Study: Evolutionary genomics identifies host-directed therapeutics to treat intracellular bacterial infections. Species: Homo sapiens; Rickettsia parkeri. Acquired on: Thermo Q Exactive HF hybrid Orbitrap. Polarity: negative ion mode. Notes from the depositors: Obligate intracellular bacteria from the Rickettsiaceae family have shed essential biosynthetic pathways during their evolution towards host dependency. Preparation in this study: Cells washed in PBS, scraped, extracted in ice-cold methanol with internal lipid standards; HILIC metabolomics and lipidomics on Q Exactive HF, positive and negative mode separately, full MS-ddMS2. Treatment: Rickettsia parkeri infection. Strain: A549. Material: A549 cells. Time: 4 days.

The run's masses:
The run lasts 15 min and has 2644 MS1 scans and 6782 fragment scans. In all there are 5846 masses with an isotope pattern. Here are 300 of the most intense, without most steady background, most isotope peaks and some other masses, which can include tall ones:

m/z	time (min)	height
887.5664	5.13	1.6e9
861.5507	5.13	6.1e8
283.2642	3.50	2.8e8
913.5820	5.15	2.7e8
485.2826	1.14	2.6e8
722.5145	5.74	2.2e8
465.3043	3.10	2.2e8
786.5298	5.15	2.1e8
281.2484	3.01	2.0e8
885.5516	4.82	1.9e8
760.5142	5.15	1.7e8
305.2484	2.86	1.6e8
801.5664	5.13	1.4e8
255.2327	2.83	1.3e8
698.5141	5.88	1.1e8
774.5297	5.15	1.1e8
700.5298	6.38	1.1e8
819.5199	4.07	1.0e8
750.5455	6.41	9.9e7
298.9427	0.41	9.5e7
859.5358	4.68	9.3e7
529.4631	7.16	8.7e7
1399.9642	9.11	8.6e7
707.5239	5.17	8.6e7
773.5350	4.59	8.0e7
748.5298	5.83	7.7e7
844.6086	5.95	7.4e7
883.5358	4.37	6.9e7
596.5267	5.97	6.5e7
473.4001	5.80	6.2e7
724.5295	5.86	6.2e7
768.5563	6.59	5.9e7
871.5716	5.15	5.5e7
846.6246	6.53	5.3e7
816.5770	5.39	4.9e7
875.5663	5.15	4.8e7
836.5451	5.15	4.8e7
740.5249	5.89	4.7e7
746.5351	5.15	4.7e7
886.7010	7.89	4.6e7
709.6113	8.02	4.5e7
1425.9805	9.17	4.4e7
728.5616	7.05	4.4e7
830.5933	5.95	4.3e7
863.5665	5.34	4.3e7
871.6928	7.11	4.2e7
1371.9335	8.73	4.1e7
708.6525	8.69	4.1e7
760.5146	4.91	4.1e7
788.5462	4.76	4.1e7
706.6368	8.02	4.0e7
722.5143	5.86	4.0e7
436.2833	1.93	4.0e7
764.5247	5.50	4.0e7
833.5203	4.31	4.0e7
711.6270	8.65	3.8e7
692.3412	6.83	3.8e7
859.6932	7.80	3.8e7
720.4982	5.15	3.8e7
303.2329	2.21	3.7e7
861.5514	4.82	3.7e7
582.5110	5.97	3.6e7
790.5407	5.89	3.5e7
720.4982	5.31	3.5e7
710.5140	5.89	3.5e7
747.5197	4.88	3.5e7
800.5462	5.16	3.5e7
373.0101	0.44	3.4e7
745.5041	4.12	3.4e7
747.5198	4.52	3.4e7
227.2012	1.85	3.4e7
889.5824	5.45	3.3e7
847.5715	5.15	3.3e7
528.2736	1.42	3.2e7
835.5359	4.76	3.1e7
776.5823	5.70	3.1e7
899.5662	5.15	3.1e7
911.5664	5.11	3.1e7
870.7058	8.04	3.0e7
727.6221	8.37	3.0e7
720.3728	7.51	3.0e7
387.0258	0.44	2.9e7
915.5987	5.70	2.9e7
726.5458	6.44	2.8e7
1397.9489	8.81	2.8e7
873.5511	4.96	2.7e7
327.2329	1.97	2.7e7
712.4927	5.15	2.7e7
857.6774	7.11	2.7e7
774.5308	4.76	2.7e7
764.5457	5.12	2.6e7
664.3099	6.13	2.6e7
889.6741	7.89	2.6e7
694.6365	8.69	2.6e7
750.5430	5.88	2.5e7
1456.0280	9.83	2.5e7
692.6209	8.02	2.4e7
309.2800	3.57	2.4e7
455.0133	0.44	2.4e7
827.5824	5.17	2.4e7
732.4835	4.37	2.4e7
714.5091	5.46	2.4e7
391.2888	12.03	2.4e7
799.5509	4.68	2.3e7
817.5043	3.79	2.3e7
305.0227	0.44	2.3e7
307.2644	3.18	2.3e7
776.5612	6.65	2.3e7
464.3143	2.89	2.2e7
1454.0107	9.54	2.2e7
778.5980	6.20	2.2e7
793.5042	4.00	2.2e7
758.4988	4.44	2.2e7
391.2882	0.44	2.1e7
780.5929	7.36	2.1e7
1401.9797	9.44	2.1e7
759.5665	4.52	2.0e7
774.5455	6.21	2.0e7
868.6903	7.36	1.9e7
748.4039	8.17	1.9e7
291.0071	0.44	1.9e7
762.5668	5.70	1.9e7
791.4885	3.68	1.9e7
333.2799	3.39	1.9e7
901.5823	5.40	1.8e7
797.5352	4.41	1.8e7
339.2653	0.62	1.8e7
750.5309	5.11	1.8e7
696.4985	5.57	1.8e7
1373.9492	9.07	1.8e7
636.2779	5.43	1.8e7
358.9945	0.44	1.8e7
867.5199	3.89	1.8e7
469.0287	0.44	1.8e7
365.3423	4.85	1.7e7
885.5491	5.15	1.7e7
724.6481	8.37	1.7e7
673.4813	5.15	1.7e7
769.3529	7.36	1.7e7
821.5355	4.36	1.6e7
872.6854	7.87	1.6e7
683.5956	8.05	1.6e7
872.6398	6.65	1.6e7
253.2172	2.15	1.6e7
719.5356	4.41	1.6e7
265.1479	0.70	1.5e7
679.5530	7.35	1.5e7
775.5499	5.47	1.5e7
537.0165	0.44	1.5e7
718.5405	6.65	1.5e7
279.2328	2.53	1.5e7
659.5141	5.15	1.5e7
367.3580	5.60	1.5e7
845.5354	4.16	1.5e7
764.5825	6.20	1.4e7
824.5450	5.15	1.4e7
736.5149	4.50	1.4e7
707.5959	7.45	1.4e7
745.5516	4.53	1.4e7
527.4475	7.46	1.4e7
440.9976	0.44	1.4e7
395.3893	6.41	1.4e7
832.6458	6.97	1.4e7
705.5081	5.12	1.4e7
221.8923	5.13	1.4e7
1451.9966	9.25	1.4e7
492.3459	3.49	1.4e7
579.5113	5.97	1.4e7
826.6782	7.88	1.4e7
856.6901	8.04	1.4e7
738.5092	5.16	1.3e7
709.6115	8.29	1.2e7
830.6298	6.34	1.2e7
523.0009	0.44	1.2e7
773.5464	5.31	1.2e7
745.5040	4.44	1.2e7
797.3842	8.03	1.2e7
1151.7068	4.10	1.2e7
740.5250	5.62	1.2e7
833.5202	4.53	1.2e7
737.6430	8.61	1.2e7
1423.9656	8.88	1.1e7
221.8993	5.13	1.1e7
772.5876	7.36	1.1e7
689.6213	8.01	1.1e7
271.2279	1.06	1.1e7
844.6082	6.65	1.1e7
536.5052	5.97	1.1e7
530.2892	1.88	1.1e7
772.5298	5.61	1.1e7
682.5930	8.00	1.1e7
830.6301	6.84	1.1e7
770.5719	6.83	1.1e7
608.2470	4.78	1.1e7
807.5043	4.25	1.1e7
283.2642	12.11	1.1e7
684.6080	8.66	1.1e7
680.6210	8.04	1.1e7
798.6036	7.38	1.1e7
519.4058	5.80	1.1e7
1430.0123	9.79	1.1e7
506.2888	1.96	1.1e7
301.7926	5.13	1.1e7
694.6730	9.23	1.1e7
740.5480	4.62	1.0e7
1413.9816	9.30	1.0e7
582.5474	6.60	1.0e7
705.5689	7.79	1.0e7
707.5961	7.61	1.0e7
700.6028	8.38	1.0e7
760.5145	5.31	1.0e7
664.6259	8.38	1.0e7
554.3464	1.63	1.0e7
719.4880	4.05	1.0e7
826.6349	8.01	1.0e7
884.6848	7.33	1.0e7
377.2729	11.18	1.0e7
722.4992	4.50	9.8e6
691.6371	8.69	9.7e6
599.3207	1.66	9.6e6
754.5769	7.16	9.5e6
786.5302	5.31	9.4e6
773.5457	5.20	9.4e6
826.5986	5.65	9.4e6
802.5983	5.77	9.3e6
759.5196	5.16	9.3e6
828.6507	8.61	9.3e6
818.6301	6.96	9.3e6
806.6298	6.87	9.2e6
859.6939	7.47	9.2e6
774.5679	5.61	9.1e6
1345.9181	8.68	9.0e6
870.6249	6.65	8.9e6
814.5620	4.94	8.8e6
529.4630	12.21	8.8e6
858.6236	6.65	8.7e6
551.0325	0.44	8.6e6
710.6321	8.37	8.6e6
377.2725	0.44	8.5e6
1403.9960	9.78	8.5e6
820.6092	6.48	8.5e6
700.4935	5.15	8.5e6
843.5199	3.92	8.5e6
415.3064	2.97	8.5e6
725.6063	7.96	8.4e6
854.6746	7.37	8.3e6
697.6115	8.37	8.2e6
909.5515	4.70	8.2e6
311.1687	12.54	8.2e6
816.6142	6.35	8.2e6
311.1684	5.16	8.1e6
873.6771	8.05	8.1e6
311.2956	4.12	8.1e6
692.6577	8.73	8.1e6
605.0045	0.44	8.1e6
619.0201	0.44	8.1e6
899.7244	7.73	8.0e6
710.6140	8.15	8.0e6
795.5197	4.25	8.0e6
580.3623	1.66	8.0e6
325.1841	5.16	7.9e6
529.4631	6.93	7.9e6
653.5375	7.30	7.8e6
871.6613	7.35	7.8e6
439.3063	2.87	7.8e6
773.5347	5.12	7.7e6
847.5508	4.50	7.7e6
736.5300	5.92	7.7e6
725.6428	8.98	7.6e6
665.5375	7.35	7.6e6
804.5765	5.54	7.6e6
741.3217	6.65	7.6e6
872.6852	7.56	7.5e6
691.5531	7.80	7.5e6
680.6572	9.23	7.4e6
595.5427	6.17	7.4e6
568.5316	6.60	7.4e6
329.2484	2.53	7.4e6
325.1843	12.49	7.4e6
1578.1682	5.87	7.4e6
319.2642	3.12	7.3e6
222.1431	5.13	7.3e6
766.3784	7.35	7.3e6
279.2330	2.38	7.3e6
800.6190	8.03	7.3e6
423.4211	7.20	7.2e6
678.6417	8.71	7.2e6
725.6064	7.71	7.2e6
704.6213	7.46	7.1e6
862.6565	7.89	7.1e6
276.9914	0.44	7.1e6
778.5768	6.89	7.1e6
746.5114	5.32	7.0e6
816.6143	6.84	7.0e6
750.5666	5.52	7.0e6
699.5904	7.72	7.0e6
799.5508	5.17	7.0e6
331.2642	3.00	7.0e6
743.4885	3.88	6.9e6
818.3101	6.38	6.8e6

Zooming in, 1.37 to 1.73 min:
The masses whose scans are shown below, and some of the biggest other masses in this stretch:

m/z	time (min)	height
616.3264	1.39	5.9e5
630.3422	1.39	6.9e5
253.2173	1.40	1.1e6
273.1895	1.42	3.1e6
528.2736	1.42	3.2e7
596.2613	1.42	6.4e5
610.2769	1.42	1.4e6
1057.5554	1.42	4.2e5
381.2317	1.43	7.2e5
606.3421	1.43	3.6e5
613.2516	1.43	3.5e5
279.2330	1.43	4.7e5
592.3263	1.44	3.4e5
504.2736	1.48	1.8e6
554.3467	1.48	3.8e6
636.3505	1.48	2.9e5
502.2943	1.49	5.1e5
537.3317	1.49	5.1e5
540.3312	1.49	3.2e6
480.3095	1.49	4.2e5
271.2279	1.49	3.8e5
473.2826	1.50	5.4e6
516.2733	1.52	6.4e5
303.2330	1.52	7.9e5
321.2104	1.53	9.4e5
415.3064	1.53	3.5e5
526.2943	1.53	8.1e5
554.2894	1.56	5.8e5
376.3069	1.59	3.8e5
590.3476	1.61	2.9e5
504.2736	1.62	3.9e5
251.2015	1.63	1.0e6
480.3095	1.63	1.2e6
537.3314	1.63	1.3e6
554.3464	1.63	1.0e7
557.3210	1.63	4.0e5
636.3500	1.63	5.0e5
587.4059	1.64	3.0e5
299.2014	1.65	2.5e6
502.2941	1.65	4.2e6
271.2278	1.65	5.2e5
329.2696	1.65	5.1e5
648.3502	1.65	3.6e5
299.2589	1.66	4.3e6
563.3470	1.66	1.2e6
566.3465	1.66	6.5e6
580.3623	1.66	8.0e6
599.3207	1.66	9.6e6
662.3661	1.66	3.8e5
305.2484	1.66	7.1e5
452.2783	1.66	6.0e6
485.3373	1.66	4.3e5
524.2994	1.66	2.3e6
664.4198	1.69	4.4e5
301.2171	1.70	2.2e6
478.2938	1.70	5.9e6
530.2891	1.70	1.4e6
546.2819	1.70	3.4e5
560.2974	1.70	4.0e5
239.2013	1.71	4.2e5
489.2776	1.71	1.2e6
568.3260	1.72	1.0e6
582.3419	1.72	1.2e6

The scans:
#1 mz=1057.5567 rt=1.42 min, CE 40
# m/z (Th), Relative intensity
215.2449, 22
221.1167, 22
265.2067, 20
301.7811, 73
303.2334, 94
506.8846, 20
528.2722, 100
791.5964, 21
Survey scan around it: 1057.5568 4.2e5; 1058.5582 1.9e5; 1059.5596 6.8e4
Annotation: Ion formula probably C52H87N2O16P2-. Another ion of the same compound would help confirm this. Much of the strong signal is not assigned to this ion.

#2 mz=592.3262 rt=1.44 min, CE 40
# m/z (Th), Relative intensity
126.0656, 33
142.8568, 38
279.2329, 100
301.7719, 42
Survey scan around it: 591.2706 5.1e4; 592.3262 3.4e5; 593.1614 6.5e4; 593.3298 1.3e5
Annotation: Ion formula probably C28H51NO10P-. Much of the strong signal is not assigned to this ion.

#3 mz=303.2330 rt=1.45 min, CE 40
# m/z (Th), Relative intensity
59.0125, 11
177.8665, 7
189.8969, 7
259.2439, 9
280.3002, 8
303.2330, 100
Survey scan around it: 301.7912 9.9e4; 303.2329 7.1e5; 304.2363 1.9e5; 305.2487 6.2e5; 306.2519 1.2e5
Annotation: Likely formula C20H32O2 ([M-H]-, ion C20H31O2-).

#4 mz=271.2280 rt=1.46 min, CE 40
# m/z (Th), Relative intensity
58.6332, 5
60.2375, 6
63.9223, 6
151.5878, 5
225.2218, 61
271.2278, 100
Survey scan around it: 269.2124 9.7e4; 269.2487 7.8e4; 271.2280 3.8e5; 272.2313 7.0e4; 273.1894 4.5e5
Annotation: The ion is C16H31O3-. A better scan would help confirm this. Estimated probability 0.98.
Annotated peaks:
- 225.2218: C15H29O- (loss of CH2O2)
- 271.2278: C16H31O3- (precursor)

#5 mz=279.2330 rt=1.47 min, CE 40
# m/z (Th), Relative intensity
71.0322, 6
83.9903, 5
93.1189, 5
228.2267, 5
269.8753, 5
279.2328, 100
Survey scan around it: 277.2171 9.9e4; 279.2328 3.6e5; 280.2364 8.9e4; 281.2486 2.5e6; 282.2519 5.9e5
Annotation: Ion formula probably C18H31O2-.

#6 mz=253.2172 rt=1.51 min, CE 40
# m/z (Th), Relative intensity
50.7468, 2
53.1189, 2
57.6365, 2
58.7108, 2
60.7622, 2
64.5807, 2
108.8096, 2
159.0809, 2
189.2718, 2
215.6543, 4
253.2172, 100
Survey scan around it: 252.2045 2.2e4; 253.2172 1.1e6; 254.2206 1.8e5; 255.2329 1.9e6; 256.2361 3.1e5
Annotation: Ion formula probably C16H29O2-. A better scan would help confirm this.

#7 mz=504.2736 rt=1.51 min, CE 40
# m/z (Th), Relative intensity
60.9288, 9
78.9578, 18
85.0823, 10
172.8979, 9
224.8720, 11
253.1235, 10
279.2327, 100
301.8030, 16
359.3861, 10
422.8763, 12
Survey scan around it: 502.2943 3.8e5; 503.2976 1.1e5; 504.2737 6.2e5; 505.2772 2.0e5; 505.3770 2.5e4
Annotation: Ranked ion formulas (unconfirmed): C24H43NO8P- 0.33.

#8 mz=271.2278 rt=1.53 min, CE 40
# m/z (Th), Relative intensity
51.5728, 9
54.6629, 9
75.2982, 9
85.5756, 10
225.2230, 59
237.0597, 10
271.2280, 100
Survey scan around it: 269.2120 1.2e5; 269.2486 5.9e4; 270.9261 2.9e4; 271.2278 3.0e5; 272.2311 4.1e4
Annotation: The ion is C16H31O3-. A better scan would help confirm this. Estimated probability 0.96.
Annotated peaks:
- 225.2230: C15H29O- (loss of CH2O2)
- 271.2280: C16H31O3- (precursor)

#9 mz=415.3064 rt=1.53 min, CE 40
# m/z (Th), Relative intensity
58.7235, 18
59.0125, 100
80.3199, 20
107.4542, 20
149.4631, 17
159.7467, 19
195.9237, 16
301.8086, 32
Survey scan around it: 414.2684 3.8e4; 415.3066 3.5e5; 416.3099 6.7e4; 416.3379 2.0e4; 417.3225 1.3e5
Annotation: Ion formula probably C23H43O6-. A better scan would help confirm this. Much of the strong signal is not assigned to this ion.

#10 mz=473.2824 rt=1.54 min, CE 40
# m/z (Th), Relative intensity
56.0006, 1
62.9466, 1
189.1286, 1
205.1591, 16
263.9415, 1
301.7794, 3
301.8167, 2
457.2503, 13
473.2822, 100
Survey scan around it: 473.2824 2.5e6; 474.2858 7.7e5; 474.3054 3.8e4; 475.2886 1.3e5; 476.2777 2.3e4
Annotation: Likely formula C28H43O4P ([M-H]-, ion C28H42O4P-). Estimated probability 0.96.
Possible structures for C28H43O4P [M-H]- (probability):
- bis(2,4-ditert-butylphenyl) hydrogen phosphate, CC(C)(C)c1ccc(OP(=O)(O)Oc2ccc(C(C)(C)C)cc2C(C)(C)C)c(C(C)(C)C)c1: 44%
- bis(3,5-ditert-butyl-4-hydroxyphenyl)phosphinic acid, CC(C)(C)c1cc(P(=O)(O)c2cc(C(C)(C)C)c(O)c(C(C)(C)C)c2)cc(C(C)(C)C)c1O: 11%
- bis(3,5-ditert-butylphenyl) hydrogen phosphate, CC(C)(C)c1cc(OP(=O)(O)Oc2cc(C(C)(C)C)cc(C(C)(C)C)c2)cc(C(C)(C)C)c1: 4%
- not listed: 41%
Annotated peaks:
- 189.1286: C13H17O-
- 205.1591: C14H21O-
- 457.2503: C27H38O4P- (loss of CH4)
- 473.2822: C28H42O4P- (precursor)

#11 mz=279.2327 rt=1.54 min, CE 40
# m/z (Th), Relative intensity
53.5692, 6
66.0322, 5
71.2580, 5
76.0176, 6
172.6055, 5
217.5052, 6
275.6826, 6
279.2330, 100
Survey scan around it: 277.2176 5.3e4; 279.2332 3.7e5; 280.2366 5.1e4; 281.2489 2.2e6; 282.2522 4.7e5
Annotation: Ion formula probably C18H31O2-. A better scan would help confirm this.

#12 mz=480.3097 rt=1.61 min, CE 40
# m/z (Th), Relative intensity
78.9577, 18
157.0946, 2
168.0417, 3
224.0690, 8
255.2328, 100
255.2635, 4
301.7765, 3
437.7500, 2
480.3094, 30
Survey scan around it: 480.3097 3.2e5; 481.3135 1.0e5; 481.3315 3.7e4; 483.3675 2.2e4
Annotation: Likely formula C23H48NO7P ([M-H]-, ion C23H47NO7P-). Estimated probability 0.98. Class: Glycerophospholipids.
Annotated peaks:
- 224.0690: C7H15NO5P-
- 255.2328: C16H31O2-
- 480.3094: C23H47NO7P- (precursor)

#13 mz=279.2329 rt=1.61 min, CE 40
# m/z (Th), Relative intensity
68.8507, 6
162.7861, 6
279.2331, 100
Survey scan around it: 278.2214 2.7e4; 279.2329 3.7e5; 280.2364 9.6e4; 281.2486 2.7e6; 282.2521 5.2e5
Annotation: Ion formula probably C18H31O2-. A better scan would help confirm this.

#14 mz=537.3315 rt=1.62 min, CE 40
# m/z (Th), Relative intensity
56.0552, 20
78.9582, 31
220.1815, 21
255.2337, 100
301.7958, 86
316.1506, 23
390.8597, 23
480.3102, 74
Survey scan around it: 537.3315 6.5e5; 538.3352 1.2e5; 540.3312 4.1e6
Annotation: Ion formula probably C25H50N2O8P-. A better scan would help confirm this.

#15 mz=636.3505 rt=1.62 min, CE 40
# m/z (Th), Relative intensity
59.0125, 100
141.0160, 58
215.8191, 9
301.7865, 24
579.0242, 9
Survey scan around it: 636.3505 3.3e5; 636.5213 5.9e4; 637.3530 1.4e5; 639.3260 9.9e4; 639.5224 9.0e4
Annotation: Ion formula probably C30H55NO11P-. Another ion of the same compound would help confirm this.

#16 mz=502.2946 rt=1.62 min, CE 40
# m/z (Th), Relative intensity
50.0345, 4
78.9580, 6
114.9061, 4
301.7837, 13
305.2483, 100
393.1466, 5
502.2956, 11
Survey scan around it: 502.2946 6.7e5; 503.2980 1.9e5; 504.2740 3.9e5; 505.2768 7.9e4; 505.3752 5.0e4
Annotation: Likely formula C25H46NO7P ([M-H]-, ion C25H45NO7P-). Estimated probability 0.84. Class: Glycerophospholipids.
Annotated peaks:
- 78.9580: O3P-
- 305.2483: C20H33O2- (loss of C5H12NO5P)
- 502.2956: C25H45NO7P- (precursor)

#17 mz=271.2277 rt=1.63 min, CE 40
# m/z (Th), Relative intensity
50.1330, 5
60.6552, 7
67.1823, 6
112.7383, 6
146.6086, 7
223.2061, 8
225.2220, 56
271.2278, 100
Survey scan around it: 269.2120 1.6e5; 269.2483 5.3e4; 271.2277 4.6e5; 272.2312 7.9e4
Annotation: The ion is C16H31O3-. Estimated probability 1.00.
Annotated peaks:
- 223.2061: C15H27O- (loss of CH4O2)
- 225.2220: C15H29O- (loss of CH2O2)
- 271.2278: C16H31O3- (precursor)

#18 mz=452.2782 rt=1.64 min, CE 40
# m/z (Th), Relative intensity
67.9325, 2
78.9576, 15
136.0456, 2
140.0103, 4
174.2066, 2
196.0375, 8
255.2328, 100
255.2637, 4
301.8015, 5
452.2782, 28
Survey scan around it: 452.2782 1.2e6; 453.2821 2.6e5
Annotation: lysophosphatidylethanolamine; LPE 16:0; C21H44NO7P; [M-H]-. Branching and the place of the chain on the backbone are not determined.
Annotated peaks:
- 196.0375: C5H11NO5P-
- 255.2328: C16H31O2- (loss of C5H12NO5P)
- 452.2782: C21H43NO7P- (precursor)

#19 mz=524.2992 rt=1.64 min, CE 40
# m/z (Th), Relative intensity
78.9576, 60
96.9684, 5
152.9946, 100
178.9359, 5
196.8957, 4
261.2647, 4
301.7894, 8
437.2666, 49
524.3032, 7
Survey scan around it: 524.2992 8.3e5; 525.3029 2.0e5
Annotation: Ion formula probably C24H47NO9P-. A better scan would help confirm this.

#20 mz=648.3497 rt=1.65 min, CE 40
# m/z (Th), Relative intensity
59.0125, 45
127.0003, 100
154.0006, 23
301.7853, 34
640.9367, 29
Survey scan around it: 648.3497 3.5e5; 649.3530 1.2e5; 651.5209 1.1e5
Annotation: Ion formula probably C29H56NNaO11P-. Another ion of the same compound would help confirm this.

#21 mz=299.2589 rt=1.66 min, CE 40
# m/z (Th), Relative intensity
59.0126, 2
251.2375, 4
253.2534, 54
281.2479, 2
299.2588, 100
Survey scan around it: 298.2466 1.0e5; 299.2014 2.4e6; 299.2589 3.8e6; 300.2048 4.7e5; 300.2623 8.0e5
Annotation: The ion is C18H35O3-. Estimated probability 1.00.
Annotated peaks:
- 251.2375: C17H31O- (loss of CH4O2)
- 253.2534: C17H33O- (loss of CH2O2)
- 299.2588: C18H35O3- (precursor)

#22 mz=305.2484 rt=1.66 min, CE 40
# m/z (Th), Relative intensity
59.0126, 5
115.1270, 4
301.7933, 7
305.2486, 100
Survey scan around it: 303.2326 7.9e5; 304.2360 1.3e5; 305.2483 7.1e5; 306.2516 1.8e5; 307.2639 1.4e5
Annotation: Ion formula probably C20H33O2-. A better scan would help confirm this.

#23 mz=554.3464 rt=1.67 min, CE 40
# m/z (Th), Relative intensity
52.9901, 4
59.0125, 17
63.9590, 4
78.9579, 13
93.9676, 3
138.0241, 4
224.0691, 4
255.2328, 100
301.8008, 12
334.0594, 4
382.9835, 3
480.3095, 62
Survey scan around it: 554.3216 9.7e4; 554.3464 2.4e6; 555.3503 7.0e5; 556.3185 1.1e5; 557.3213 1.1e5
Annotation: Probably LPC 16:0, C24H50NO7P, as [M+CH3COO]-. Estimated probability 0.74.
Annotated peaks:
- 224.0691: C7H15NO5P-
- 255.2328: C16H31O2-
- 480.3095: C23H47NO7P- (loss of C3H6O2)

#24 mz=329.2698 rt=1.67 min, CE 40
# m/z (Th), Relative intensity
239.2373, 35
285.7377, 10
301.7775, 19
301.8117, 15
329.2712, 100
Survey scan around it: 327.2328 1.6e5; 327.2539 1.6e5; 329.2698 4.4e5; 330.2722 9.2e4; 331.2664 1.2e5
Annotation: Ion formula probably C19H37O4-.

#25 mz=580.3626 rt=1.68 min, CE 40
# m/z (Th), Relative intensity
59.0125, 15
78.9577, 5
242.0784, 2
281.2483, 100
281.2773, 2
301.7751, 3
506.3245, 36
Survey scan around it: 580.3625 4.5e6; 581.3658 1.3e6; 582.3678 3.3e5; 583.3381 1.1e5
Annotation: Tentatively the lipid LPC 18:1 (C26H52NO7P, [M+CH3COO]-). Estimated probability 0.57.
Annotated peaks:
- 281.2483: C18H33O2-
- 506.3245: C25H49NO7P- (loss of C3H6O2)

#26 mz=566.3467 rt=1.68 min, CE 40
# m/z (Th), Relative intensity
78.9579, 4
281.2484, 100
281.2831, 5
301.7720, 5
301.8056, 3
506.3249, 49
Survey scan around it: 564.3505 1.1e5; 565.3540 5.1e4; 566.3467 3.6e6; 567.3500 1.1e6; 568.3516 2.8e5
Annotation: Appears at about the same time as scan 25, and the two masses fit one molecule, C26H52NO7P, as [M+CH3COO]- there and [M+HCOO]- here. LPC 18:1, C26H52NO7P, [M+HCOO]-; lysophosphatidylcholine by its class-specific fragments.
Annotated peaks:
- 281.2484: C18H33O2-
- 506.3249: C25H49NO7P- (loss of C2H4O2)

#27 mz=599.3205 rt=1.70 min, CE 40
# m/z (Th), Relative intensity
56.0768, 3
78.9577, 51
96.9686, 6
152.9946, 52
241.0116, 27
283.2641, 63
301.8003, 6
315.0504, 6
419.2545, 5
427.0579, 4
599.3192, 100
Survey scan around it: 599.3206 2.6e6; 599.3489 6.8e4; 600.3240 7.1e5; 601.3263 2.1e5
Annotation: Lipid: LPI 18:0 (C27H53O12P, [M-H]-).
Annotated peaks:
- 96.9686: H2O4P-
- 152.9946: C3H6O5P-
- 241.0116: C6H10O8P-
- 283.2641: C18H35O2-
- 599.3192: C27H52O12P- (precursor)

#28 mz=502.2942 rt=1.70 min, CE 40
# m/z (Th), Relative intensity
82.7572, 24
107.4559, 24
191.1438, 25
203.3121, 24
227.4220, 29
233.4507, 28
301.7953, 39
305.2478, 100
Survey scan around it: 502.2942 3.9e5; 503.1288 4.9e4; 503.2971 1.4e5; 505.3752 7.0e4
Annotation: Probably LPE 20:3, C25H46NO7P, as [M-H]-. Much of the strong signal is not assigned to this ion.

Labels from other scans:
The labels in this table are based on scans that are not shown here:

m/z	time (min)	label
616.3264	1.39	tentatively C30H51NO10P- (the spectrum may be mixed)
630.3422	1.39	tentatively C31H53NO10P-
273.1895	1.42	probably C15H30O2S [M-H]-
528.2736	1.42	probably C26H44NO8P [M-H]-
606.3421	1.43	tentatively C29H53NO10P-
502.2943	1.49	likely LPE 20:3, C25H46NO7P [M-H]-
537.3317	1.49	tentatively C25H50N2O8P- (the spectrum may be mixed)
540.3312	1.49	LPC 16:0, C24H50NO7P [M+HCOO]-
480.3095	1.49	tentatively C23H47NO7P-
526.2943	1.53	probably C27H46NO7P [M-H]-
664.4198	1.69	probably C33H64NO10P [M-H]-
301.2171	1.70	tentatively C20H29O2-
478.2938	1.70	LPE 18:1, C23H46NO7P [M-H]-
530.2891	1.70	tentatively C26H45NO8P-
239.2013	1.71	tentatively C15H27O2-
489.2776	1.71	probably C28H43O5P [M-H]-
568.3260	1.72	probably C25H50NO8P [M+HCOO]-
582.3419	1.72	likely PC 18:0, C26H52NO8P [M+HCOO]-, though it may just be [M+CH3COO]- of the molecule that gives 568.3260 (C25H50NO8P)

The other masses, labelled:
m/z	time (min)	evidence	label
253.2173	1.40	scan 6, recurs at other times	tentatively C16H29O2- (perhaps background, or a peak's tail)
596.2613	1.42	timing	probably [M-H+HCOONa]- of the molecule that gives 528.2736 (C26H44NO8P)
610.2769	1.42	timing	probably [M-H+CH3COONa]- of the molecule that gives 528.2736 (C26H44NO8P)
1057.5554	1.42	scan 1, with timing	probably [2M-H]- of the molecule that gives 528.2736 (C26H44NO8P)
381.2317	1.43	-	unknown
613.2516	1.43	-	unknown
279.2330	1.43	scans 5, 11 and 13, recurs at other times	tentatively C18H31O2- (perhaps background, or a peak's tail)
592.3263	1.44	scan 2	tentatively C28H51NO10P- (the spectrum may be mixed)
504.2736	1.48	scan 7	unknown
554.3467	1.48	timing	probably [M+CH3COO]- of the molecule that gives 540.3312 (LPC 16:0)
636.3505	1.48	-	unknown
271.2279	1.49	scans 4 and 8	probably C16H31O3-
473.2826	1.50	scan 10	probably C28H43O4P [M-H]-
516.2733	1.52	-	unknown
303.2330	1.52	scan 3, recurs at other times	probably C20H32O2 [M-H]- (perhaps background, or a peak's tail)
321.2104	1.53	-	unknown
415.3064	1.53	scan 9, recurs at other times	tentatively C23H43O6- (the spectrum may be mixed) (perhaps background, or a peak's tail)
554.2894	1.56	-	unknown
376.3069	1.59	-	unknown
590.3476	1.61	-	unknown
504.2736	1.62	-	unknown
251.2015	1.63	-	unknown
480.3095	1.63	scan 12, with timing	C23H47NO7P-, probably an in-source fragment of the molecule that gives 554.3464 (likely LPC 16:0)
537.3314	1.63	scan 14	tentatively C25H50N2O8P-
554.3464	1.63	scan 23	likely LPC 16:0, C24H50NO7P [M+CH3COO]-
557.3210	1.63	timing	probably [M+NO3]- of the molecule that gives 554.3464 (likely LPC 16:0)
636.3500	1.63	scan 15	tentatively C30H55NO11P-
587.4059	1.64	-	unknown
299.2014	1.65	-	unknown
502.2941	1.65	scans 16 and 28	likely LPE 20:3, C25H46NO7P [M-H]- (the spectrum may be mixed)
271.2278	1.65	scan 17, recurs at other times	C16H31O3- (perhaps background, or a peak's tail)
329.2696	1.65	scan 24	tentatively C19H37O4-
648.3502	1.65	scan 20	tentatively C29H56NNaO11P-
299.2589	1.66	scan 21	C18H35O3-
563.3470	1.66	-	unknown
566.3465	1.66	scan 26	LPC 18:1, C26H52NO7P [M+HCOO]-
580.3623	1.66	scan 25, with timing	probably [M+CH3COO]- of the molecule that gives 566.3465 (LPC 18:1)
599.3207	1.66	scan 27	LPI 18:0, C27H53O12P [M-H]-
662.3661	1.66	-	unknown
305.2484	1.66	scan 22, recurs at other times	tentatively C20H33O2- (perhaps background, or a peak's tail)
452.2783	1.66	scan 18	LPE 16:0, C21H44NO7P [M-H]-
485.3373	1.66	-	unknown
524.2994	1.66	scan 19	tentatively C24H47NO9P-
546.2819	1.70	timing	probably [M-H+HCOONa]- of the molecule that gives 478.2938 (LPE 18:1)
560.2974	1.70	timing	probably [M-H+CH3COONa]- of the molecule that gives 478.2938 (LPE 18:1)

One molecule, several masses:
- At 1.42 min, 4 masses probably come from one molecule, C26H44NO8P: 528.2736 [M-H]-, 596.2613 [M-H+HCOONa]-, 610.2769 [M-H+CH3COONa]- and 1057.5554 [2M-H]-.
- At 1.49 min, 2 masses probably come from one molecule, LPC 16:0 (C24H50NO7P): 540.3312 [M+HCOO]- and 554.3467 [M+CH3COO]-.
- At 1.63 min, 3 masses probably come from one molecule, likely LPC 16:0 (C24H50NO7P): 554.3464 [M+CH3COO]-, 557.3210 [M+NO3]- and 480.3095 fragment.
- At 1.66 min, 2 masses probably come from one molecule, LPC 18:1 (C26H52NO7P): 566.3465 [M+HCOO]- and 580.3623 [M+CH3COO]-.
- At 1.70 min, 3 masses probably come from one molecule, LPE 18:1 (C23H46NO7P): 478.2938 [M-H]-, 546.2819 [M-H+HCOONa]- and 560.2974 [M-H+CH3COONa]-.